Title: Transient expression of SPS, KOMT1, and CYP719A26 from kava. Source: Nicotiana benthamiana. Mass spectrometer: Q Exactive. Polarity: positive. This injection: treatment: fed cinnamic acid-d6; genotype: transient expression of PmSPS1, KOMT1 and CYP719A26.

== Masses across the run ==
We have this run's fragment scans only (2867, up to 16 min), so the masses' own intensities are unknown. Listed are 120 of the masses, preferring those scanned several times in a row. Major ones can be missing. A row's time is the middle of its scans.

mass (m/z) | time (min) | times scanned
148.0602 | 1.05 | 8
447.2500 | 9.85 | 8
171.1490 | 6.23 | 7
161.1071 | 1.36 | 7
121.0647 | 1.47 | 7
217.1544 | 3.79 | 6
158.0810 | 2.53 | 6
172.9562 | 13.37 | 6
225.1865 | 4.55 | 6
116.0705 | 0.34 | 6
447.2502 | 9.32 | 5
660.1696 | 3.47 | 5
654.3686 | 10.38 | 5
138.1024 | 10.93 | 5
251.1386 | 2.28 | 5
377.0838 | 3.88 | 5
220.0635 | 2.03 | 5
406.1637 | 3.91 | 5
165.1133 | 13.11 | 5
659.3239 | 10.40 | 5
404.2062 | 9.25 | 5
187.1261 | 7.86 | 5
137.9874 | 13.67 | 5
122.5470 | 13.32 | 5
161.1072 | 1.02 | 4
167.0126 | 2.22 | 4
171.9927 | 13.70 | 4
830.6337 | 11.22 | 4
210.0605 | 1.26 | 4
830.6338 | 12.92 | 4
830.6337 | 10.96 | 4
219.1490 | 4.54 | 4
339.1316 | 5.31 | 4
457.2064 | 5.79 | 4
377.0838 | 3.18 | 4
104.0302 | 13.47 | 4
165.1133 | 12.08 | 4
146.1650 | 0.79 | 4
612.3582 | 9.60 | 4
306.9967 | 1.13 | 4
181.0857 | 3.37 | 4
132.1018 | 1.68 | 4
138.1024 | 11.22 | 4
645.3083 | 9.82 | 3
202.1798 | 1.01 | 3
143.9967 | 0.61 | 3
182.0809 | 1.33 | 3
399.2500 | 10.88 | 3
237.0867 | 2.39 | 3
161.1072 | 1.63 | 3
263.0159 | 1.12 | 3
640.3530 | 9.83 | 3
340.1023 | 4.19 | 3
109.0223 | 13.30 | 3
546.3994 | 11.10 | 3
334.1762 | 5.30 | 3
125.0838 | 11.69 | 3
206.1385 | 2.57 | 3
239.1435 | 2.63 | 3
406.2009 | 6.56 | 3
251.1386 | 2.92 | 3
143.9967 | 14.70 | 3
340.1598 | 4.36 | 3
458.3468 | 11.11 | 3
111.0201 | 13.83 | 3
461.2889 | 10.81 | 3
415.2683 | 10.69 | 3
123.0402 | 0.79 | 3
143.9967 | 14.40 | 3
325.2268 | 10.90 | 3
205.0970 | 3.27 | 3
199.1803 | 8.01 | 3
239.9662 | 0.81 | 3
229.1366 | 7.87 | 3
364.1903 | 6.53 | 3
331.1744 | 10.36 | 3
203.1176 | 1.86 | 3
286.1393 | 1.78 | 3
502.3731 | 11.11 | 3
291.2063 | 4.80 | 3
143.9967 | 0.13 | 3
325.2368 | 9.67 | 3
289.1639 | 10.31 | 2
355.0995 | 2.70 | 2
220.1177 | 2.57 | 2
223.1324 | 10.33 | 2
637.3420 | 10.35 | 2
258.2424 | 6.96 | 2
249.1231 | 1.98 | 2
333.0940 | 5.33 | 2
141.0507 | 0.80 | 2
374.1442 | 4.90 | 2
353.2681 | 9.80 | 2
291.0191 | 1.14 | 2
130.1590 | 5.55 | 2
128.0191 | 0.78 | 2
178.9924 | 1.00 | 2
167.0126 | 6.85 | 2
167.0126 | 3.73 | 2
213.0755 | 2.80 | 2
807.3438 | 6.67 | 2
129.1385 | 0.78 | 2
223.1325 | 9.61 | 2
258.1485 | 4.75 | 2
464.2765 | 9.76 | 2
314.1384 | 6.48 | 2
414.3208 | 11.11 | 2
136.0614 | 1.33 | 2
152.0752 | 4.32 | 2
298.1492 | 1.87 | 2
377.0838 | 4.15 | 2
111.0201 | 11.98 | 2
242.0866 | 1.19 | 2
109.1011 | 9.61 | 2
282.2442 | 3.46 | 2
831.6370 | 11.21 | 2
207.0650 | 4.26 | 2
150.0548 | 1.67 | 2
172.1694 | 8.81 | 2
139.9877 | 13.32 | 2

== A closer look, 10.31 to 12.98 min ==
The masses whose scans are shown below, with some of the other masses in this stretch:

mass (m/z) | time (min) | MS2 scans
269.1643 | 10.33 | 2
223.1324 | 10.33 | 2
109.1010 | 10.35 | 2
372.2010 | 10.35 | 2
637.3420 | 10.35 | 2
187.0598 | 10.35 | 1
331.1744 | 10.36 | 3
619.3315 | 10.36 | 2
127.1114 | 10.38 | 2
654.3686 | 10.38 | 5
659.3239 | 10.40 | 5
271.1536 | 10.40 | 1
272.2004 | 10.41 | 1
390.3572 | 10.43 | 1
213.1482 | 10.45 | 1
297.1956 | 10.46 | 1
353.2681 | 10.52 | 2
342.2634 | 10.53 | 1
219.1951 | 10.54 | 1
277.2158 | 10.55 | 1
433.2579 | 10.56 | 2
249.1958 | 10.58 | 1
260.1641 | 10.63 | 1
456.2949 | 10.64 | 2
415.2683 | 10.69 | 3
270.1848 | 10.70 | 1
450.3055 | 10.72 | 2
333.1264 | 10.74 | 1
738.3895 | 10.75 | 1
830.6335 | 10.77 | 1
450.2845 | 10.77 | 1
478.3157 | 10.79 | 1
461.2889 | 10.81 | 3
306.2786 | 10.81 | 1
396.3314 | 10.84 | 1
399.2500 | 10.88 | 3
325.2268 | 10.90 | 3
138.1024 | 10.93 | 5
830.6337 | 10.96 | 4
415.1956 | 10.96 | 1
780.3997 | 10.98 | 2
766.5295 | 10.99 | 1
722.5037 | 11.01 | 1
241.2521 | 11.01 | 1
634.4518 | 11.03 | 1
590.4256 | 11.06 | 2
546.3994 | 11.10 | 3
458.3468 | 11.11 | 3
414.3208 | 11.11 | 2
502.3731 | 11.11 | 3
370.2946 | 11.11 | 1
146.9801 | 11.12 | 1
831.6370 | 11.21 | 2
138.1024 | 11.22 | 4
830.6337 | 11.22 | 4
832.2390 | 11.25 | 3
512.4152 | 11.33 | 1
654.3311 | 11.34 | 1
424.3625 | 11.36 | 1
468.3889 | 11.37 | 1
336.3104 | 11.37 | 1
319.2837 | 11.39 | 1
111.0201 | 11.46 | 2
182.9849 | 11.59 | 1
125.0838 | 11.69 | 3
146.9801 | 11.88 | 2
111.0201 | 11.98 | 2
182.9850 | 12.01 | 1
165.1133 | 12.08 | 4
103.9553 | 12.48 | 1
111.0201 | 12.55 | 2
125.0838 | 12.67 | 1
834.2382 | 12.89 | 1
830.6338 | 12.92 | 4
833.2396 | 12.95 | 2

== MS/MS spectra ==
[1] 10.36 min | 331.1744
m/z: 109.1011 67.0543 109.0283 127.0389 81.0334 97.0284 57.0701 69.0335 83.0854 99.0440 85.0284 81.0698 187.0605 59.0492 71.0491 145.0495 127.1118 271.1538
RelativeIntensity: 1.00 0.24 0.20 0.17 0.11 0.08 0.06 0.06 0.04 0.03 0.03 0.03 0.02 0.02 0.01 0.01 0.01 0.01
Composition C16H27O7+; not identified further.
Peak assignments:
  57.0701 C4H9+
  67.0543 C5H7+
  69.0335 C4H5O+
  81.0334 C5H5O+
  97.0284 C5H5O2+
  109.0283 C6H5O2+
  109.1011 C8H13+
  127.0389 C6H7O3+

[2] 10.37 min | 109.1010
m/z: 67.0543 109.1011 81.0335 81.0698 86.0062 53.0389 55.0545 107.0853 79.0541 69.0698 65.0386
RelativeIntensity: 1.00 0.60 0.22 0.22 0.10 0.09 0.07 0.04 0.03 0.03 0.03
Composition C8H13+; not identified further.
Peak assignments:
  53.0389 C4H5+
  55.0545 C4H7+
  67.0543 C5H7+
  81.0698 C6H9+
  109.1011 C8H13+ (precursor)

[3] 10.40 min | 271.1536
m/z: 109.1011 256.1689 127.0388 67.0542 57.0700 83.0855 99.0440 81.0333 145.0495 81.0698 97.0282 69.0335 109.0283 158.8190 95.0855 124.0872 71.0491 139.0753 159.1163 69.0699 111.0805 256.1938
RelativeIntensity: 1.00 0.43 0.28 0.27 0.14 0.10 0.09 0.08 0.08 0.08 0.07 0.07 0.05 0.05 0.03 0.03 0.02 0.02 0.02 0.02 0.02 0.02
Composition C14H23O5+; not identified further.
Peak assignments:
  57.0700 C4H9+
  67.0542 C5H7+
  69.0335 C4H5O+
  81.0333 C5H5O+
  81.0698 C6H9+
  83.0855 C6H11+
  97.0282 C5H5O2+
  99.0440 C5H7O2+
  109.0283 C6H5O2+
  109.1011 C8H13+
  127.0388 C6H7O3+
  145.0495 C6H9O4+

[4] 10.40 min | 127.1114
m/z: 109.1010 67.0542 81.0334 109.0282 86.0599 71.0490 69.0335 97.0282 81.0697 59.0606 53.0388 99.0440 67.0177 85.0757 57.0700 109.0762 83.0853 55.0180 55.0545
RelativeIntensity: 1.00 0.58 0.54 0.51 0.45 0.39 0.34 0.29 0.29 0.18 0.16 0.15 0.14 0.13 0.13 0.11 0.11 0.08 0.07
Composition C8H15O+; not identified further.
Peak assignments:
  53.0388 C4H5+
  55.0180 C3H3O+
  55.0545 C4H7+
  57.0700 C4H9+
  67.0542 C5H7+
  69.0335 C4H5O+
  71.0490 C4H7O+
  81.0697 C6H9+
  83.0853 C6H11+
  109.1010 C8H13+

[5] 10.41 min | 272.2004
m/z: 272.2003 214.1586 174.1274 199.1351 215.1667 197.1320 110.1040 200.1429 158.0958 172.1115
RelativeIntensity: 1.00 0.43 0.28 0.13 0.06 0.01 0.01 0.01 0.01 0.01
Ion formula probably C18H26NO+.
Peak assignments:
  174.1274 C12H16N+
  199.1351 C14H17N+•
  214.1586 C15H20N+
  215.1667 C15H21N+•
  272.2003 C18H26NO+ (precursor)

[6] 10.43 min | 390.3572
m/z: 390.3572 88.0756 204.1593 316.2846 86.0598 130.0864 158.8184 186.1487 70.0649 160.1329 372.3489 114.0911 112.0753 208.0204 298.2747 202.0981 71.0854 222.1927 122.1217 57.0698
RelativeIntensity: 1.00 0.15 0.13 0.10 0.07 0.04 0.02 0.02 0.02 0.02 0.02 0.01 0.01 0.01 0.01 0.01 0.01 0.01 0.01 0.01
Composition C22H48NO4+; not identified further.
Peak assignments:
  57.0698 C4H9+
  70.0649 C4H8N+
  71.0854 C5H11+
  86.0598 C4H8NO+
  88.0756 C4H10NO+
  112.0753 C6H10NO+
  114.0911 C6H12NO+
  130.0864 C6H12NO2+
  160.1329 C8H18NO2+
  186.1487 C10H20NO2+
  204.1593 C10H22NO3+
  316.2846 C18H38NO3+
  390.3572 C22H48NO4+ (precursor)

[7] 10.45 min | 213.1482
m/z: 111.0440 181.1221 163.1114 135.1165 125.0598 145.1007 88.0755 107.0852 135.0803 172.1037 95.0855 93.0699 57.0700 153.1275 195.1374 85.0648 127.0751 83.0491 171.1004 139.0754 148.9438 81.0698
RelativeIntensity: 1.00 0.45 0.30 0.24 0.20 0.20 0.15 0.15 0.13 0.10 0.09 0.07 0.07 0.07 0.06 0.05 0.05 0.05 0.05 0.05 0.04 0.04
Composition C12H21O3+; not identified further.
Peak assignments:
  57.0700 C4H9+
  83.0491 C5H7O+
  85.0648 C5H9O+
  93.0699 C7H9+
  95.0855 C7H11+
  107.0852 C8H11+
  111.0440 C6H7O2+
  125.0598 C7H9O2+
  127.0751 C7H11O2+
  135.0803 C9H11O+
  135.1165 C10H15+
  139.0754 C8H11O2+
  145.1007 C11H13+
  153.1275 C10H17O+
  163.1114 C11H15O+
  171.1004 C9H15O3+
  181.1221 C11H17O2+
  195.1374 C12H19O2+

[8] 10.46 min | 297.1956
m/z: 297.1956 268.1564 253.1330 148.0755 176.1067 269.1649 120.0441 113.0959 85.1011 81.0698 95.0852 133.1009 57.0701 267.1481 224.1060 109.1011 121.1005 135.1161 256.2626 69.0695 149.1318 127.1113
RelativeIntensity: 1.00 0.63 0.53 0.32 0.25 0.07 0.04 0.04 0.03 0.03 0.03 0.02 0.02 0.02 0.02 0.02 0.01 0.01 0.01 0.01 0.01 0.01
Ion C19H25N2O+, likely [M+H]+ of C19H24N2O; structure open. Class: Benzene and substituted derivatives.
Peak assignments:
  81.0698 C6H9+
  85.1011 C6H13+
  95.0852 C7H11+
  113.0959 C7H13O+
  120.0441 C7H6NO+
  148.0755 C9H10NO+
  176.1067 C11H14NO+
  253.1330 C16H17N2O+
  268.1564 C17H20N2O+•
  269.1649 C17H21N2O+
  297.1956 C19H25N2O+ (precursor)

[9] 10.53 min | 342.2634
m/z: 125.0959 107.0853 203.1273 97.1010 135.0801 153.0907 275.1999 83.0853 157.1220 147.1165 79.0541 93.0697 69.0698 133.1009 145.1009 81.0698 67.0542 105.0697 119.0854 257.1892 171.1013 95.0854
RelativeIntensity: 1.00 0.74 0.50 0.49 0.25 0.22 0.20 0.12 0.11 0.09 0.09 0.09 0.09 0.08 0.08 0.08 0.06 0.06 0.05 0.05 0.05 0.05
Composition C19H36NO4+; not identified further.
Peak assignments:
  67.0542 C5H7+
  69.0698 C5H9+
  79.0541 C6H7+
  81.0698 C6H9+
  83.0853 C6H11+
  93.0697 C7H9+
  95.0854 C7H11+
  97.1010 C7H13+
  105.0697 C8H9+
  107.0853 C8H11+
  119.0854 C9H11+
  125.0959 C8H13O+
  133.1009 C10H13+
  135.0801 C9H11O+
  145.1009 C11H13+
  147.1165 C11H15+
  153.0907 C9H13O2+
  157.1220 C9H17O2+
  171.1013 C9H15O3+
  203.1273 C10H19O4+
  257.1892 C18H25O+
  275.1999 C18H27O2+

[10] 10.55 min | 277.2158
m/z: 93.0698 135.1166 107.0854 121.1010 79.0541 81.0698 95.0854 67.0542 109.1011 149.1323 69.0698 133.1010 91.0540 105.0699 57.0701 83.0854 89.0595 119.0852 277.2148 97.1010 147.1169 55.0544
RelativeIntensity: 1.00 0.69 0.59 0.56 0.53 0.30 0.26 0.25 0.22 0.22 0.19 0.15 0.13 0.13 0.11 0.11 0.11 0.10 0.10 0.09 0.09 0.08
Composition C18H29O2+; not identified further.
Peak assignments:
  55.0544 C4H7+
  57.0701 C4H9+
  67.0542 C5H7+
  69.0698 C5H9+
  79.0541 C6H7+
  81.0698 C6H9+
  83.0854 C6H11+
  91.0540 C7H7+
  93.0698 C7H9+
  95.0854 C7H11+
  97.1010 C7H13+
  105.0699 C8H9+
  107.0854 C8H11+
  109.1011 C8H13+
  119.0852 C9H11+
  121.1010 C9H13+
  133.1010 C10H13+
  135.1166 C10H15+
  147.1169 C11H15+
  149.1323 C11H17+
  277.2148 C18H29O2+ (precursor)

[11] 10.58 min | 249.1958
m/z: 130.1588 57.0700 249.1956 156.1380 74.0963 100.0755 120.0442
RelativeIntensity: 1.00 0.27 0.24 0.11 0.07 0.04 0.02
Ion C15H25N2O+, likely [M+H]+ of C15H24N2O; structure open.
Chance of each structure for C15H24N2O [M+H]+:
  1,1-dibutyl-3-phenylurea, CCCCN(CCCC)C(=O)Nc1ccccc1, p=0.50
  CC(C)CN(CC(C)C)C(=O)Nc1ccccc1, p=0.20
  something else, p=0.30
Peak assignments:
  57.0700 C4H9+
  74.0963 C4H12N+
  100.0755 C5H10NO+
  130.1588 C8H20N+
  156.1380 C9H18NO+
  249.1956 C15H25N2O+ (precursor)

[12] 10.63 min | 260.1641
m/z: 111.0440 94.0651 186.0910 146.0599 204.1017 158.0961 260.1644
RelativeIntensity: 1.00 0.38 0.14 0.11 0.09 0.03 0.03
Ion C16H22NO2+, likely [M+H]+ of C16H21NO2; structure open. Class: Benzene and substituted derivatives.
Peak assignments:
  94.0651 C6H8N+
  111.0440 C6H7O2+
  146.0599 C9H8NO+
  186.0910 C12H12NO+
  204.1017 C12H14NO2+
  260.1644 C16H22NO2+ (precursor)

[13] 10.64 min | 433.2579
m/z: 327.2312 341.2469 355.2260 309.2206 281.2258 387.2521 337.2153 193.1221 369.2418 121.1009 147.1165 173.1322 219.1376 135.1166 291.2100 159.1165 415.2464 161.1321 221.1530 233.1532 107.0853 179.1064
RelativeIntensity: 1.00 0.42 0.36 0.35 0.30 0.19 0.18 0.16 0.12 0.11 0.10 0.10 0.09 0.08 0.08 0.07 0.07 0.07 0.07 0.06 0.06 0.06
Ion C25H37O6+, likely [M+H]+ of C25H36O6; structure open.
Peak assignments:
  107.0853 C8H11+
  121.1009 C9H13+
  135.1166 C10H15+
  147.1165 C11H15+
  159.1165 C12H15+
  161.1321 C12H17+
  173.1322 C13H17+
  179.1064 C11H15O2+
  193.1221 C12H17O2+
  219.1376 C14H19O2+
  221.1530 C14H21O2+
  233.1532 C15H21O2+
  281.2258 C21H29+
  291.2100 C22H27+
  309.2206 C22H29O+
  327.2312 C22H31O2+
  337.2153 C23H29O2+
  341.2469 C23H33O2+
  355.2260 C23H31O3+
  369.2418 C24H33O3+
  387.2521 C24H35O4+
  415.2464 C25H35O5+

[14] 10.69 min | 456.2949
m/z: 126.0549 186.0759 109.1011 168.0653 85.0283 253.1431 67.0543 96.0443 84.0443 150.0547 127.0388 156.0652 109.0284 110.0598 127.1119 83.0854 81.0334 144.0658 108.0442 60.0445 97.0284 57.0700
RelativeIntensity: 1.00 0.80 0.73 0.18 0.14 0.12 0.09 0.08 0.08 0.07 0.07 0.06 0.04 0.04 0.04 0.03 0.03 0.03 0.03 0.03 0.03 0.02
Ion formula probably C24H42NO7+.
Peak assignments:
  67.0543 C5H7+
  84.0443 C4H6NO+
  85.0283 C4H5O2+
  96.0443 C5H6NO+
  109.0284 C6H5O2+
  109.1011 C8H13+
  110.0598 C6H8NO+
  126.0549 C6H8NO2+
  127.0388 C6H7O3+
  150.0547 C8H8NO2+
  156.0652 C7H10NO3+
  168.0653 C8H10NO3+
  186.0759 C8H12NO4+
  253.1431 C14H21O4+

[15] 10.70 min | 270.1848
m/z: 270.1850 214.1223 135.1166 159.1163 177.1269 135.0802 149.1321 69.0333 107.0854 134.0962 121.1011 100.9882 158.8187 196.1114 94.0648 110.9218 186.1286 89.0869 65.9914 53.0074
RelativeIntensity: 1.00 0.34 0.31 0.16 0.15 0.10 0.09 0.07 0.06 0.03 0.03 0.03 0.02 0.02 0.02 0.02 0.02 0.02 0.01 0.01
Ion C18H24NO+, likely [M+H]+ of C18H23NO; structure open.
Peak assignments:
  69.0333 C4H5O+
  94.0648 C6H8N+
  107.0854 C8H11+
  121.1011 C9H13+
  134.0962 C9H12N+
  135.0802 C9H11O+
  135.1166 C10H15+
  149.1321 C11H17+
  159.1163 C12H15+
  177.1269 C12H17O+
  196.1114 C14H14N+
  214.1223 C14H16NO+
  270.1850 C18H24NO+ (precursor)

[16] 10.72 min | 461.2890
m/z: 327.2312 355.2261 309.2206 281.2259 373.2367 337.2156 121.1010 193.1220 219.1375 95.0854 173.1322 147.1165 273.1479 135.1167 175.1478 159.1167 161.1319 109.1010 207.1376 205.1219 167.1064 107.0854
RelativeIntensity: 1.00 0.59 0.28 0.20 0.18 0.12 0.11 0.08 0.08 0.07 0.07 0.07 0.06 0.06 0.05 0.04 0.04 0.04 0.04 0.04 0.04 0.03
Composition C27H41O6+; not identified further.
Peak assignments:
  95.0854 C7H11+
  109.1010 C8H13+
  121.1010 C9H13+
  135.1167 C10H15+
  147.1165 C11H15+
  159.1167 C12H15+
  161.1319 C12H17+
  173.1322 C13H17+
  175.1478 C13H19+
  193.1220 C12H17O2+
  205.1219 C13H17O2+
  207.1376 C13H19O2+
  219.1375 C14H19O2+
  273.1479 C17H21O3+
  281.2259 C21H29+
  309.2206 C22H29O+
  327.2312 C22H31O2+
  355.2261 C23H31O3+
  373.2367 C23H33O4+

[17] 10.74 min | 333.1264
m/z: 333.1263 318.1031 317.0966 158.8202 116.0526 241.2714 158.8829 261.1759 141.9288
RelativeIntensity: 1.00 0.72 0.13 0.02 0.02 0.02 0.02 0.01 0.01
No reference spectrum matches. Formula candidates: C25H17O+ 0.62; C17H21N2O3S+ 0.38.

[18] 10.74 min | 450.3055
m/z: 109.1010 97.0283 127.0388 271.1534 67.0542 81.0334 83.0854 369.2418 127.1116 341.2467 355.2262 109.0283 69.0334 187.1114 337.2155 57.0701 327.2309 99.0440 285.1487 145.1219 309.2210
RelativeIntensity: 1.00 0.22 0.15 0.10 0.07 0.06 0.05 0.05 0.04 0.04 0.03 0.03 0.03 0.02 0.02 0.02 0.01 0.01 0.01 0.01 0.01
Ion C22H44NO8+, likely [M+NH4]+ of C22H40O8; structure open.
Peak assignments:
  67.0542 C5H7+
  81.0334 C5H5O+
  83.0854 C6H11+
  97.0283 C5H5O2+
  109.1010 C8H13+
  127.0388 C6H7O3+
  127.1116 C8H15O+

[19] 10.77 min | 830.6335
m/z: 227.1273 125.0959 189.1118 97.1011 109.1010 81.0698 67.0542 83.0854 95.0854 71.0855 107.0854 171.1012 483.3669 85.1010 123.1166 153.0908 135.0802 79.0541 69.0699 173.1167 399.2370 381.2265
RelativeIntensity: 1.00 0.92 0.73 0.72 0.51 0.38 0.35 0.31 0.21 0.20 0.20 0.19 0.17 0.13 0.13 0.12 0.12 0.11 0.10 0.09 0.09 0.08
Ion C46H88NO11+, likely [M+NH4]+ of C46H84O11; structure open.
Peak assignments:
  67.0542 C5H7+
  69.0699 C5H9+
  71.0855 C5H11+
  79.0541 C6H7+
  81.0698 C6H9+
  83.0854 C6H11+
  85.1010 C6H13+
  95.0854 C7H11+
  97.1011 C7H13+
  107.0854 C8H11+
  109.1010 C8H13+
  123.1166 C9H15+
  125.0959 C8H13O+
  135.0802 C9H11O+
  153.0908 C9H13O2+
  171.1012 C9H15O3+
  173.1167 C9H17O3+
  189.1118 C9H17O4+
  227.1273 C12H19O4+
  381.2265 C21H33O6+
  399.2370 C21H35O7+
  483.3669 C28H51O6+

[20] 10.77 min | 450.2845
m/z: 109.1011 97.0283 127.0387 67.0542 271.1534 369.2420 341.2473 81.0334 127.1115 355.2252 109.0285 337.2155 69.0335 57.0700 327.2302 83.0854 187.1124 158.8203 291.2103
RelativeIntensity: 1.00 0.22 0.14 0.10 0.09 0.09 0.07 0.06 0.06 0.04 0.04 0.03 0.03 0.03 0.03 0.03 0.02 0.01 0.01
Ion C25H40NO6+, likely [M+NH4]+ of C25H36O6; structure open.
Peak assignments:
  67.0542 C5H7+
  81.0334 C5H5O+
  97.0283 C5H5O2+
  109.1011 C8H13+
  127.0387 C6H7O3+
  127.1115 C8H15O+
  271.1534 C14H23O5+
  341.2473 C23H33O2+
  369.2420 C24H33O3+

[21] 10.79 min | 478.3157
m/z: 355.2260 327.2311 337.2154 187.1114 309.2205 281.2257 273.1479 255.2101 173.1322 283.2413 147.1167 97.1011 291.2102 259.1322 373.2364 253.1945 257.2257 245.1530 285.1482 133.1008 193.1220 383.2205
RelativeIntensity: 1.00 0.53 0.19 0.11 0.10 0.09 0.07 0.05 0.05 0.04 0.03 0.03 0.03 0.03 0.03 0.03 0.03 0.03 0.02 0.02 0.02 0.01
Ion C27H44NO6+, likely [M+NH4]+ of C27H40O6; structure open. Much of the strong signal is not assigned to this ion.

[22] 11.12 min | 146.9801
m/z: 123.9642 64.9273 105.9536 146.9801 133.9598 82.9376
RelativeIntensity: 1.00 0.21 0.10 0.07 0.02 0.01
Likely magnesium adduct ion: MgC2H4N2O2Cl+.

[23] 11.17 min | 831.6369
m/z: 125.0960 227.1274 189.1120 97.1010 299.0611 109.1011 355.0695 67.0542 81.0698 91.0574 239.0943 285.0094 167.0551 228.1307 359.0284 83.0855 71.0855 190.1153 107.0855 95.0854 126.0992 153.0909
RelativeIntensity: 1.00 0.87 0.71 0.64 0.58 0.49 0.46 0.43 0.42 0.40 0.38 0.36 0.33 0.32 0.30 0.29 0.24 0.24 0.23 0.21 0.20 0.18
Ion formula probably C46H88NO11+. The selected precursor is its M+1 isotope peak.

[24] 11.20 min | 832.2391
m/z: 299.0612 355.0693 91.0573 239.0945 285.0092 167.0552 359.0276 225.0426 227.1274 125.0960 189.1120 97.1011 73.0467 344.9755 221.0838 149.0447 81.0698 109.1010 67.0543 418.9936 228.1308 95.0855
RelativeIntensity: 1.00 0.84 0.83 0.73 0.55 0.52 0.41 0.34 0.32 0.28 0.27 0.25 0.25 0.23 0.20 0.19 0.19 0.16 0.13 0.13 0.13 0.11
Reads as siloxane background ion.

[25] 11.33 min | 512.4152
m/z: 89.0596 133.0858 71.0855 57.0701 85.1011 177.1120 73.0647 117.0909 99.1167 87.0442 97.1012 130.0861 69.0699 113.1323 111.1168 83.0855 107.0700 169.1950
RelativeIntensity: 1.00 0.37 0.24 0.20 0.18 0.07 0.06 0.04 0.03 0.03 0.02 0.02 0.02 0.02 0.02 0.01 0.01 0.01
Tentatively Dodecylheptaglycol, CCCCCCCCCCCCOCCOCCOCCOCCOCCOCCOCCO or a related isomer (C26H54O8, [M+NH4]+). Class: Organooxygen compounds.
Peak assignments:
  57.0701 C4H9+
  71.0855 C5H11+
  73.0647 C4H9O+
  85.1011 C6H13+
  89.0596 C4H9O2+
  117.0909 C6H13O2+
  133.0858 C6H13O3+
  177.1120 C8H17O4+

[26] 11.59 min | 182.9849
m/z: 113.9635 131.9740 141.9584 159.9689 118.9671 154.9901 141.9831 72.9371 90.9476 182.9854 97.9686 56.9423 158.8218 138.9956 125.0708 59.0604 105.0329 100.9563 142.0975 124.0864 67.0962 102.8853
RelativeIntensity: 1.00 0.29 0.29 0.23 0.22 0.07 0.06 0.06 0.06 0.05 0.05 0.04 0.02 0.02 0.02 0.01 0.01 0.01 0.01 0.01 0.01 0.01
Reads as inorganic or metal-containing ion.

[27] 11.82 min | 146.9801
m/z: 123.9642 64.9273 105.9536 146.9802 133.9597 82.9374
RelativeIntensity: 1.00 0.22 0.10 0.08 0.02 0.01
Likely magnesium adduct ion: MgC2H4N2O2Cl+.

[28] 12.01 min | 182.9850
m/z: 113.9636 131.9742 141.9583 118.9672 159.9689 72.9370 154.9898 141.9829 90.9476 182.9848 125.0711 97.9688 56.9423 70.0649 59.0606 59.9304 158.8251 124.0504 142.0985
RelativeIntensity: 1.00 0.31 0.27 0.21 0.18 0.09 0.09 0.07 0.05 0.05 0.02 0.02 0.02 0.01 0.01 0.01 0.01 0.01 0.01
Reads as inorganic or metal-containing ion.

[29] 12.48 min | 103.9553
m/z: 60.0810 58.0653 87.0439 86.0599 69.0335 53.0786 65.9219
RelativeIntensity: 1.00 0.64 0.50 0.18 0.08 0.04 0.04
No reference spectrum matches. Formula: undetermined.

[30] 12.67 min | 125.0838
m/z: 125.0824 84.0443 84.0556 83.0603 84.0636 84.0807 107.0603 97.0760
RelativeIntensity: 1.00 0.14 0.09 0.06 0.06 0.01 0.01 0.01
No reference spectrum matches. Formula: undetermined. Small ions: 97.0760 C5H9N2+, 84.0807 C5H10N+, 84.0556 C3H6N3+, 84.0443 C4H6NO+, 83.0603 C4H7N2+.

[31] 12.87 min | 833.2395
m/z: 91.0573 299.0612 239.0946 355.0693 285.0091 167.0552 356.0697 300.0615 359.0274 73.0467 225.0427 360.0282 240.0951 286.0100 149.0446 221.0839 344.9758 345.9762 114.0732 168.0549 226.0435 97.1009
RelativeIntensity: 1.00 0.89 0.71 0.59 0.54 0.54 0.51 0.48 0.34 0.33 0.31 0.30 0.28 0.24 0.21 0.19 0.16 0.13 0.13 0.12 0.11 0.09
Reads as siloxane background ion.

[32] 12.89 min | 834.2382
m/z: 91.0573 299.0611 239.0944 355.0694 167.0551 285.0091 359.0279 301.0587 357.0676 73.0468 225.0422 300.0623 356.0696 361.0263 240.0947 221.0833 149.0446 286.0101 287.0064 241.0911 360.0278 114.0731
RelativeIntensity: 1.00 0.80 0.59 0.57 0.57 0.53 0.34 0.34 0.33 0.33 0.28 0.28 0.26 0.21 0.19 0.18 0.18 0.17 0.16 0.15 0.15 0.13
Reads as siloxane background ion.

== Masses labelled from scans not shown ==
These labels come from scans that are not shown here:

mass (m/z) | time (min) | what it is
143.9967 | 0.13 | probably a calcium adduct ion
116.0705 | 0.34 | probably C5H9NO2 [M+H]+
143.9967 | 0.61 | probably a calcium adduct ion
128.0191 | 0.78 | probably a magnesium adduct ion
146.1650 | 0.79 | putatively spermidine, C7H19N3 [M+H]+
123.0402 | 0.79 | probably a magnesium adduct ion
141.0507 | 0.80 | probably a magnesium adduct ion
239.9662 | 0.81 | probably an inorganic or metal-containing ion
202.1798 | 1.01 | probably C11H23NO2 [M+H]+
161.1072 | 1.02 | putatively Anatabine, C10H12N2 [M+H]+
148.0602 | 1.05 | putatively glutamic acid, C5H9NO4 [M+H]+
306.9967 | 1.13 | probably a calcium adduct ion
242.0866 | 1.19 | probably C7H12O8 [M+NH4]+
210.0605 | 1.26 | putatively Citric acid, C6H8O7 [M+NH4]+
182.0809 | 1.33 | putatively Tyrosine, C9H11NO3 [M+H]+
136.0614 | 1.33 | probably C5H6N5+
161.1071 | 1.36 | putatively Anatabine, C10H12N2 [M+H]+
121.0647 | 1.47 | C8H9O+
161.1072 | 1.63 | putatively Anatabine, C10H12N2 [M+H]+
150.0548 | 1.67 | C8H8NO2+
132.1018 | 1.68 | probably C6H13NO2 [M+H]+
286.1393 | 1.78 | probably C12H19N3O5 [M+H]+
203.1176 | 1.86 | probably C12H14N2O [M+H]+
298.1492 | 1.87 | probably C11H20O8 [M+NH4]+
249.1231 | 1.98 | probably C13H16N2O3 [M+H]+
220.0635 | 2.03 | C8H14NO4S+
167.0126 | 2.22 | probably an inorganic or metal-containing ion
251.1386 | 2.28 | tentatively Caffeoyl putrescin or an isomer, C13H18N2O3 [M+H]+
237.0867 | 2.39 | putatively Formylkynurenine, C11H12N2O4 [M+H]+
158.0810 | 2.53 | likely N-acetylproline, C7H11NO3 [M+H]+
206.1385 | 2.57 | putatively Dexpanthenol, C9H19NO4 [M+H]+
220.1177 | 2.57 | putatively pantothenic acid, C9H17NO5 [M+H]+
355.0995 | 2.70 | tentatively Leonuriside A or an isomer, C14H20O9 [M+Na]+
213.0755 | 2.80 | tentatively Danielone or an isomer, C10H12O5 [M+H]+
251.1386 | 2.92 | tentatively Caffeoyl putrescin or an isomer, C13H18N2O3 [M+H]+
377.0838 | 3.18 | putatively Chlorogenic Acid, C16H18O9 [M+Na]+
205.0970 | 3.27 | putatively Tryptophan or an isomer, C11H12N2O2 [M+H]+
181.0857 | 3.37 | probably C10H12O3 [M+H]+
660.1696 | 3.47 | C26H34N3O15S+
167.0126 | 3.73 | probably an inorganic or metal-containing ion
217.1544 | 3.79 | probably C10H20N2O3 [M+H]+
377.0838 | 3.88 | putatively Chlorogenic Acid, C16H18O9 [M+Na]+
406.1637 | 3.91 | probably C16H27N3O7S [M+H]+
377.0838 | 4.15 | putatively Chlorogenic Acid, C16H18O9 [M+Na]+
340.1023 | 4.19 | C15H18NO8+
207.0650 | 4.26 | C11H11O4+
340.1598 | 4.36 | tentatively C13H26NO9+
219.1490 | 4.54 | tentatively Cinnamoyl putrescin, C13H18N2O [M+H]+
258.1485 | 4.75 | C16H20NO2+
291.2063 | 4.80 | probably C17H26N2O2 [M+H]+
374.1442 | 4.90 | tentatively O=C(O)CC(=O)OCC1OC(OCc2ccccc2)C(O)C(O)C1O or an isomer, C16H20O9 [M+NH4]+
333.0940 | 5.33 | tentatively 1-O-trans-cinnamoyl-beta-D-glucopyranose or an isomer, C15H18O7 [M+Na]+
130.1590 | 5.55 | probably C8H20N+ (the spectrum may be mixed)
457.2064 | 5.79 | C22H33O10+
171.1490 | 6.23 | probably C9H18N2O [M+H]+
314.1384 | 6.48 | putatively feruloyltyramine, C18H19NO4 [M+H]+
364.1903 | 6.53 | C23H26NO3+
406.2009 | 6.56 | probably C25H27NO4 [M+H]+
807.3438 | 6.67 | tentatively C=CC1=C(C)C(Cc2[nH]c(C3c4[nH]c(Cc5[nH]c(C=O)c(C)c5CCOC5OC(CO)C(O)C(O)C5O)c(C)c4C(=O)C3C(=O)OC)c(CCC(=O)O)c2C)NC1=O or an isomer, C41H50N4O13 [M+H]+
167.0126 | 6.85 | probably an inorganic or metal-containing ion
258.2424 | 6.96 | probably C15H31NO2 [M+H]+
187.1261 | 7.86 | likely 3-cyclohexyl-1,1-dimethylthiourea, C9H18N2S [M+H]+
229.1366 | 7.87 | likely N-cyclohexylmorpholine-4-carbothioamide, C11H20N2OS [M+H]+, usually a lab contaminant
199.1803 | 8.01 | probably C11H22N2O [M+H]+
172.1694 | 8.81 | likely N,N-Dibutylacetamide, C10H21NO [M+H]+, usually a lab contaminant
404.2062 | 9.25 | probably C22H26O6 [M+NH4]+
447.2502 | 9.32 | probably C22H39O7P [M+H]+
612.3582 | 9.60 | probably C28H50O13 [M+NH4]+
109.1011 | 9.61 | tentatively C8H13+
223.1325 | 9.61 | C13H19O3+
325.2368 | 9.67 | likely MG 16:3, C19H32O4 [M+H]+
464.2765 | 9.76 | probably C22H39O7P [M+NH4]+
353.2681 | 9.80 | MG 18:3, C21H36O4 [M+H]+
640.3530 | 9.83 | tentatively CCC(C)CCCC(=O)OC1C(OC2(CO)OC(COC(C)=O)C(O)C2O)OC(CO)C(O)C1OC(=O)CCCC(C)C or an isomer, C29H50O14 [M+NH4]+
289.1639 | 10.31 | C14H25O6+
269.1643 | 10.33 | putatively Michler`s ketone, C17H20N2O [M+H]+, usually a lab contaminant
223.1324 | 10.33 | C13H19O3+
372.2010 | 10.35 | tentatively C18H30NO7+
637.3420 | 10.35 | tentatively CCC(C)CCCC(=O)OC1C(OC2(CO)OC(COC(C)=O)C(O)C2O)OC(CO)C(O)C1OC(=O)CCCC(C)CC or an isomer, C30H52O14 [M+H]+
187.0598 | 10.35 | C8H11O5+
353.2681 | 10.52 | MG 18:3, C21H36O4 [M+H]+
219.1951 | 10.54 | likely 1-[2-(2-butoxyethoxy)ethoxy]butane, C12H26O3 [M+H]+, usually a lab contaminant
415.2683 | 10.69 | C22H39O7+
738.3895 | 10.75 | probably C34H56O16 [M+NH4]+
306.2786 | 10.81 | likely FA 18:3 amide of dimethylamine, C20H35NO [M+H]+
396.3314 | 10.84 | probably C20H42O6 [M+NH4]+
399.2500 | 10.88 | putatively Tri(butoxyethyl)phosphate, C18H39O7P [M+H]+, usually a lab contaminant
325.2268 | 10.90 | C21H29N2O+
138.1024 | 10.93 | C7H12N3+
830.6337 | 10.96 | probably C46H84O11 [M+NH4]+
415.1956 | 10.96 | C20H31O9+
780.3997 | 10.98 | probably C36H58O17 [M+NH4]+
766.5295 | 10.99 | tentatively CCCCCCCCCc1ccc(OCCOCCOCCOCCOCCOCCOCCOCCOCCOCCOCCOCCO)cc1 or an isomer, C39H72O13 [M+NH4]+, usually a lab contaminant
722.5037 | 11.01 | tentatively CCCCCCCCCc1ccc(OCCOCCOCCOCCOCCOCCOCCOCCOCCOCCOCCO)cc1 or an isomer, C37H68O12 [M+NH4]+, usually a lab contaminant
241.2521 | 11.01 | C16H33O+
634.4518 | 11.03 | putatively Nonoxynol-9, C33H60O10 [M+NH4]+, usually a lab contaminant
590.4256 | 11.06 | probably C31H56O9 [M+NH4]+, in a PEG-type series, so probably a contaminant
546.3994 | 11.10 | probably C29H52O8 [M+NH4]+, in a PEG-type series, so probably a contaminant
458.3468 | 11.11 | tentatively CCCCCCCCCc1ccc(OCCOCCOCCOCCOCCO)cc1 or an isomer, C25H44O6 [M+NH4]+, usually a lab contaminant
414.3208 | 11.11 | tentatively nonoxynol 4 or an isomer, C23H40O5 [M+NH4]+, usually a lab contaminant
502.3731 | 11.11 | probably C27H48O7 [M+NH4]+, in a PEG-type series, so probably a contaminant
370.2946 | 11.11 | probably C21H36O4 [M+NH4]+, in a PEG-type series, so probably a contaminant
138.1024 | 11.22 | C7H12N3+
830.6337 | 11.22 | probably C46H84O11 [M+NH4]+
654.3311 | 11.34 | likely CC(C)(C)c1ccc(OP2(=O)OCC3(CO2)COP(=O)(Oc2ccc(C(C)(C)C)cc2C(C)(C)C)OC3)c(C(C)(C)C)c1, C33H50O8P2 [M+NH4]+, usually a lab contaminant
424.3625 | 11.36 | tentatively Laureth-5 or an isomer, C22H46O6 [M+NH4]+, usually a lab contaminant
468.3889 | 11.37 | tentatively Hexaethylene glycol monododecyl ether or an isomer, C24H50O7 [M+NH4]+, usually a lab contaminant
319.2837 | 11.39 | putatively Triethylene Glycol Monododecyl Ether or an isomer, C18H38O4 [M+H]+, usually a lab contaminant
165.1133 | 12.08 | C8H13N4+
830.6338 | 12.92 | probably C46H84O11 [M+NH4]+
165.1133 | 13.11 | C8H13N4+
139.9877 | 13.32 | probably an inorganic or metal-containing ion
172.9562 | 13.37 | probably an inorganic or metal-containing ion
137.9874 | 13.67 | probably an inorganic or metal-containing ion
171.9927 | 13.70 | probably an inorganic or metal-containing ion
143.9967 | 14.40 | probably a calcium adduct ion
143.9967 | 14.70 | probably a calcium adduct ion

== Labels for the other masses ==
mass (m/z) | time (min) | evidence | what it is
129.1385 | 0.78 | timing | probably [M+H-NH3]+ of the molecule that gives 146.1650 (putatively spermidine)
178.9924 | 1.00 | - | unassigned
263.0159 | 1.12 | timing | probably [M+K]+ of the molecule that gives 242.0866 (C7H12O8)
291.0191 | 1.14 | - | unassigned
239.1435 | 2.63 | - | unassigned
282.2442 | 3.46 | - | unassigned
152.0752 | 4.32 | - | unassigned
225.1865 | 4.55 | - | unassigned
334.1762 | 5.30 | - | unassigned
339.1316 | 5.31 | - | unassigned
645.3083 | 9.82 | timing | probably [M+Na]+ of the molecule that gives 640.3530 (C29H50O14)
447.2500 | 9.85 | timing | probably [M+H]+ of the molecule that gives 464.2765 (C22H39O7P)
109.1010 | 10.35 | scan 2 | C8H13+
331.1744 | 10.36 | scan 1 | C16H27O7+
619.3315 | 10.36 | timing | probably [M+H-H2O]+ of the molecule that gives 637.3420 (C30H52O14)
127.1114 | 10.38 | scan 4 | C8H15O+
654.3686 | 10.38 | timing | probably [M+NH4]+ of the molecule that gives 637.3420 (C30H52O14)
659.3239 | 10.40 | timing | probably [M+Na]+ of the molecule that gives 637.3420 (C30H52O14)
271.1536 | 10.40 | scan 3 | C14H23O5+
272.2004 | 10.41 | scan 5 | tentatively C18H26NO+
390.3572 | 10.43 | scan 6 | C22H48NO4+
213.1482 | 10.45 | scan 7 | C12H21O3+
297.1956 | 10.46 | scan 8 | probably C19H24N2O [M+H]+
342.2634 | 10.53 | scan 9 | C19H36NO4+
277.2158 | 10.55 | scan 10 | C18H29O2+
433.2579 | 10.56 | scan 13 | probably C25H36O6 [M+H]+
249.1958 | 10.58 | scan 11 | probably C15H24N2O [M+H]+
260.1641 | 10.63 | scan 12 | probably C16H21NO2 [M+H]+
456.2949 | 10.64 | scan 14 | tentatively C24H42NO7+
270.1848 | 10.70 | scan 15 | probably C18H23NO [M+H]+
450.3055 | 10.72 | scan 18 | probably C22H40O8 [M+NH4]+
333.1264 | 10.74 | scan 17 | unassigned
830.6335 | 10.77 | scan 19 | probably C46H84O11 [M+NH4]+
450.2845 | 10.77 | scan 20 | probably C25H36O6 [M+NH4]+
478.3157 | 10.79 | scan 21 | probably C27H40O6 [M+NH4]+ (the spectrum may be mixed)
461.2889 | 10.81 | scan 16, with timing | probably [M+H]+ of the molecule that gives 478.3157 (C27H40O6)
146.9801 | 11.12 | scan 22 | probably a magnesium adduct ion
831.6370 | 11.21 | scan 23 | perhaps an isotope peak of C46H88NO11+
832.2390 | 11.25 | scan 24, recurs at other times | probably a siloxane background ion (perhaps background, or a peak's tail)
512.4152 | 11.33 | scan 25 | tentatively Dodecylheptaglycol or an isomer, C26H54O8 [M+NH4]+, usually a lab contaminant
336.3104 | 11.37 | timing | probably [M+NH4]+ of the molecule that gives 319.2837 (putatively Triethylene Glycol Monododecyl Ether or an isomer), usually a lab contaminant
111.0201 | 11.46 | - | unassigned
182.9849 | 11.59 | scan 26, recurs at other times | probably an inorganic or metal-containing ion (perhaps background, or a peak's tail)
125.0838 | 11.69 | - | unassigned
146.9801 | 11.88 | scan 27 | probably a magnesium adduct ion
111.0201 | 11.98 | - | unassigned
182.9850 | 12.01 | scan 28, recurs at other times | probably an inorganic or metal-containing ion (perhaps background, or a peak's tail)
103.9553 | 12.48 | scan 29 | unassigned
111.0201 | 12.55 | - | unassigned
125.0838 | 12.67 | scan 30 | unassigned
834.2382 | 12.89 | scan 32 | probably a siloxane background ion
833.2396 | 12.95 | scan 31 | probably a siloxane background ion
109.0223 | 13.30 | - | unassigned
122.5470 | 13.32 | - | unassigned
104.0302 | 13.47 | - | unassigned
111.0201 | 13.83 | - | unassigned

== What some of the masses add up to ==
- At 0.79 min, 2 masses probably come from one molecule, putatively spermidine (C7H19N3): 146.1650 [M+H]+ and 129.1385 [M+H-NH3]+.
- At 1.19 min, 2 masses probably come from one molecule, C7H12O8: 242.0866 [M+NH4]+ and 263.0159 [M+K]+.
- At 9.76 min, 2 masses probably come from one molecule, C22H39O7P: 464.2765 [M+NH4]+ and 447.2500 [M+H]+.
- At 9.83 min, 2 masses probably come from one molecule, tentatively CCC(C)CCCC(=O)OC1C(OC2(CO)OC(COC(C)=O)C(O)C2O)OC(CO)C(O)C1OC(=O)CCCC(C)C or an isomer (C29H50O14): 640.3530 [M+NH4]+ and 645.3083 [M+Na]+.
- At 10.35 min, 4 masses probably come from one molecule, tentatively CCC(C)CCCC(=O)OC1C(OC2(CO)OC(COC(C)=O)C(O)C2O)OC(CO)C(O)C1OC(=O)CCCC(C)CC or an isomer (C30H52O14): 637.3420 [M+H]+, 659.3239 [M+Na]+, 654.3686 [M+NH4]+ and 619.3315 [M+H-H2O]+.
- At 10.79 min, 2 masses probably come from one molecule, C27H40O6: 478.3157 [M+NH4]+ and 461.2889 [M+H]+.
- At 11.39 min, 2 masses probably come from one molecule, putatively Triethylene Glycol Monododecyl Ether or an isomer (C18H38O4), usually a lab contaminant: 319.2837 [M+H]+ and 336.3104 [M+NH4]+.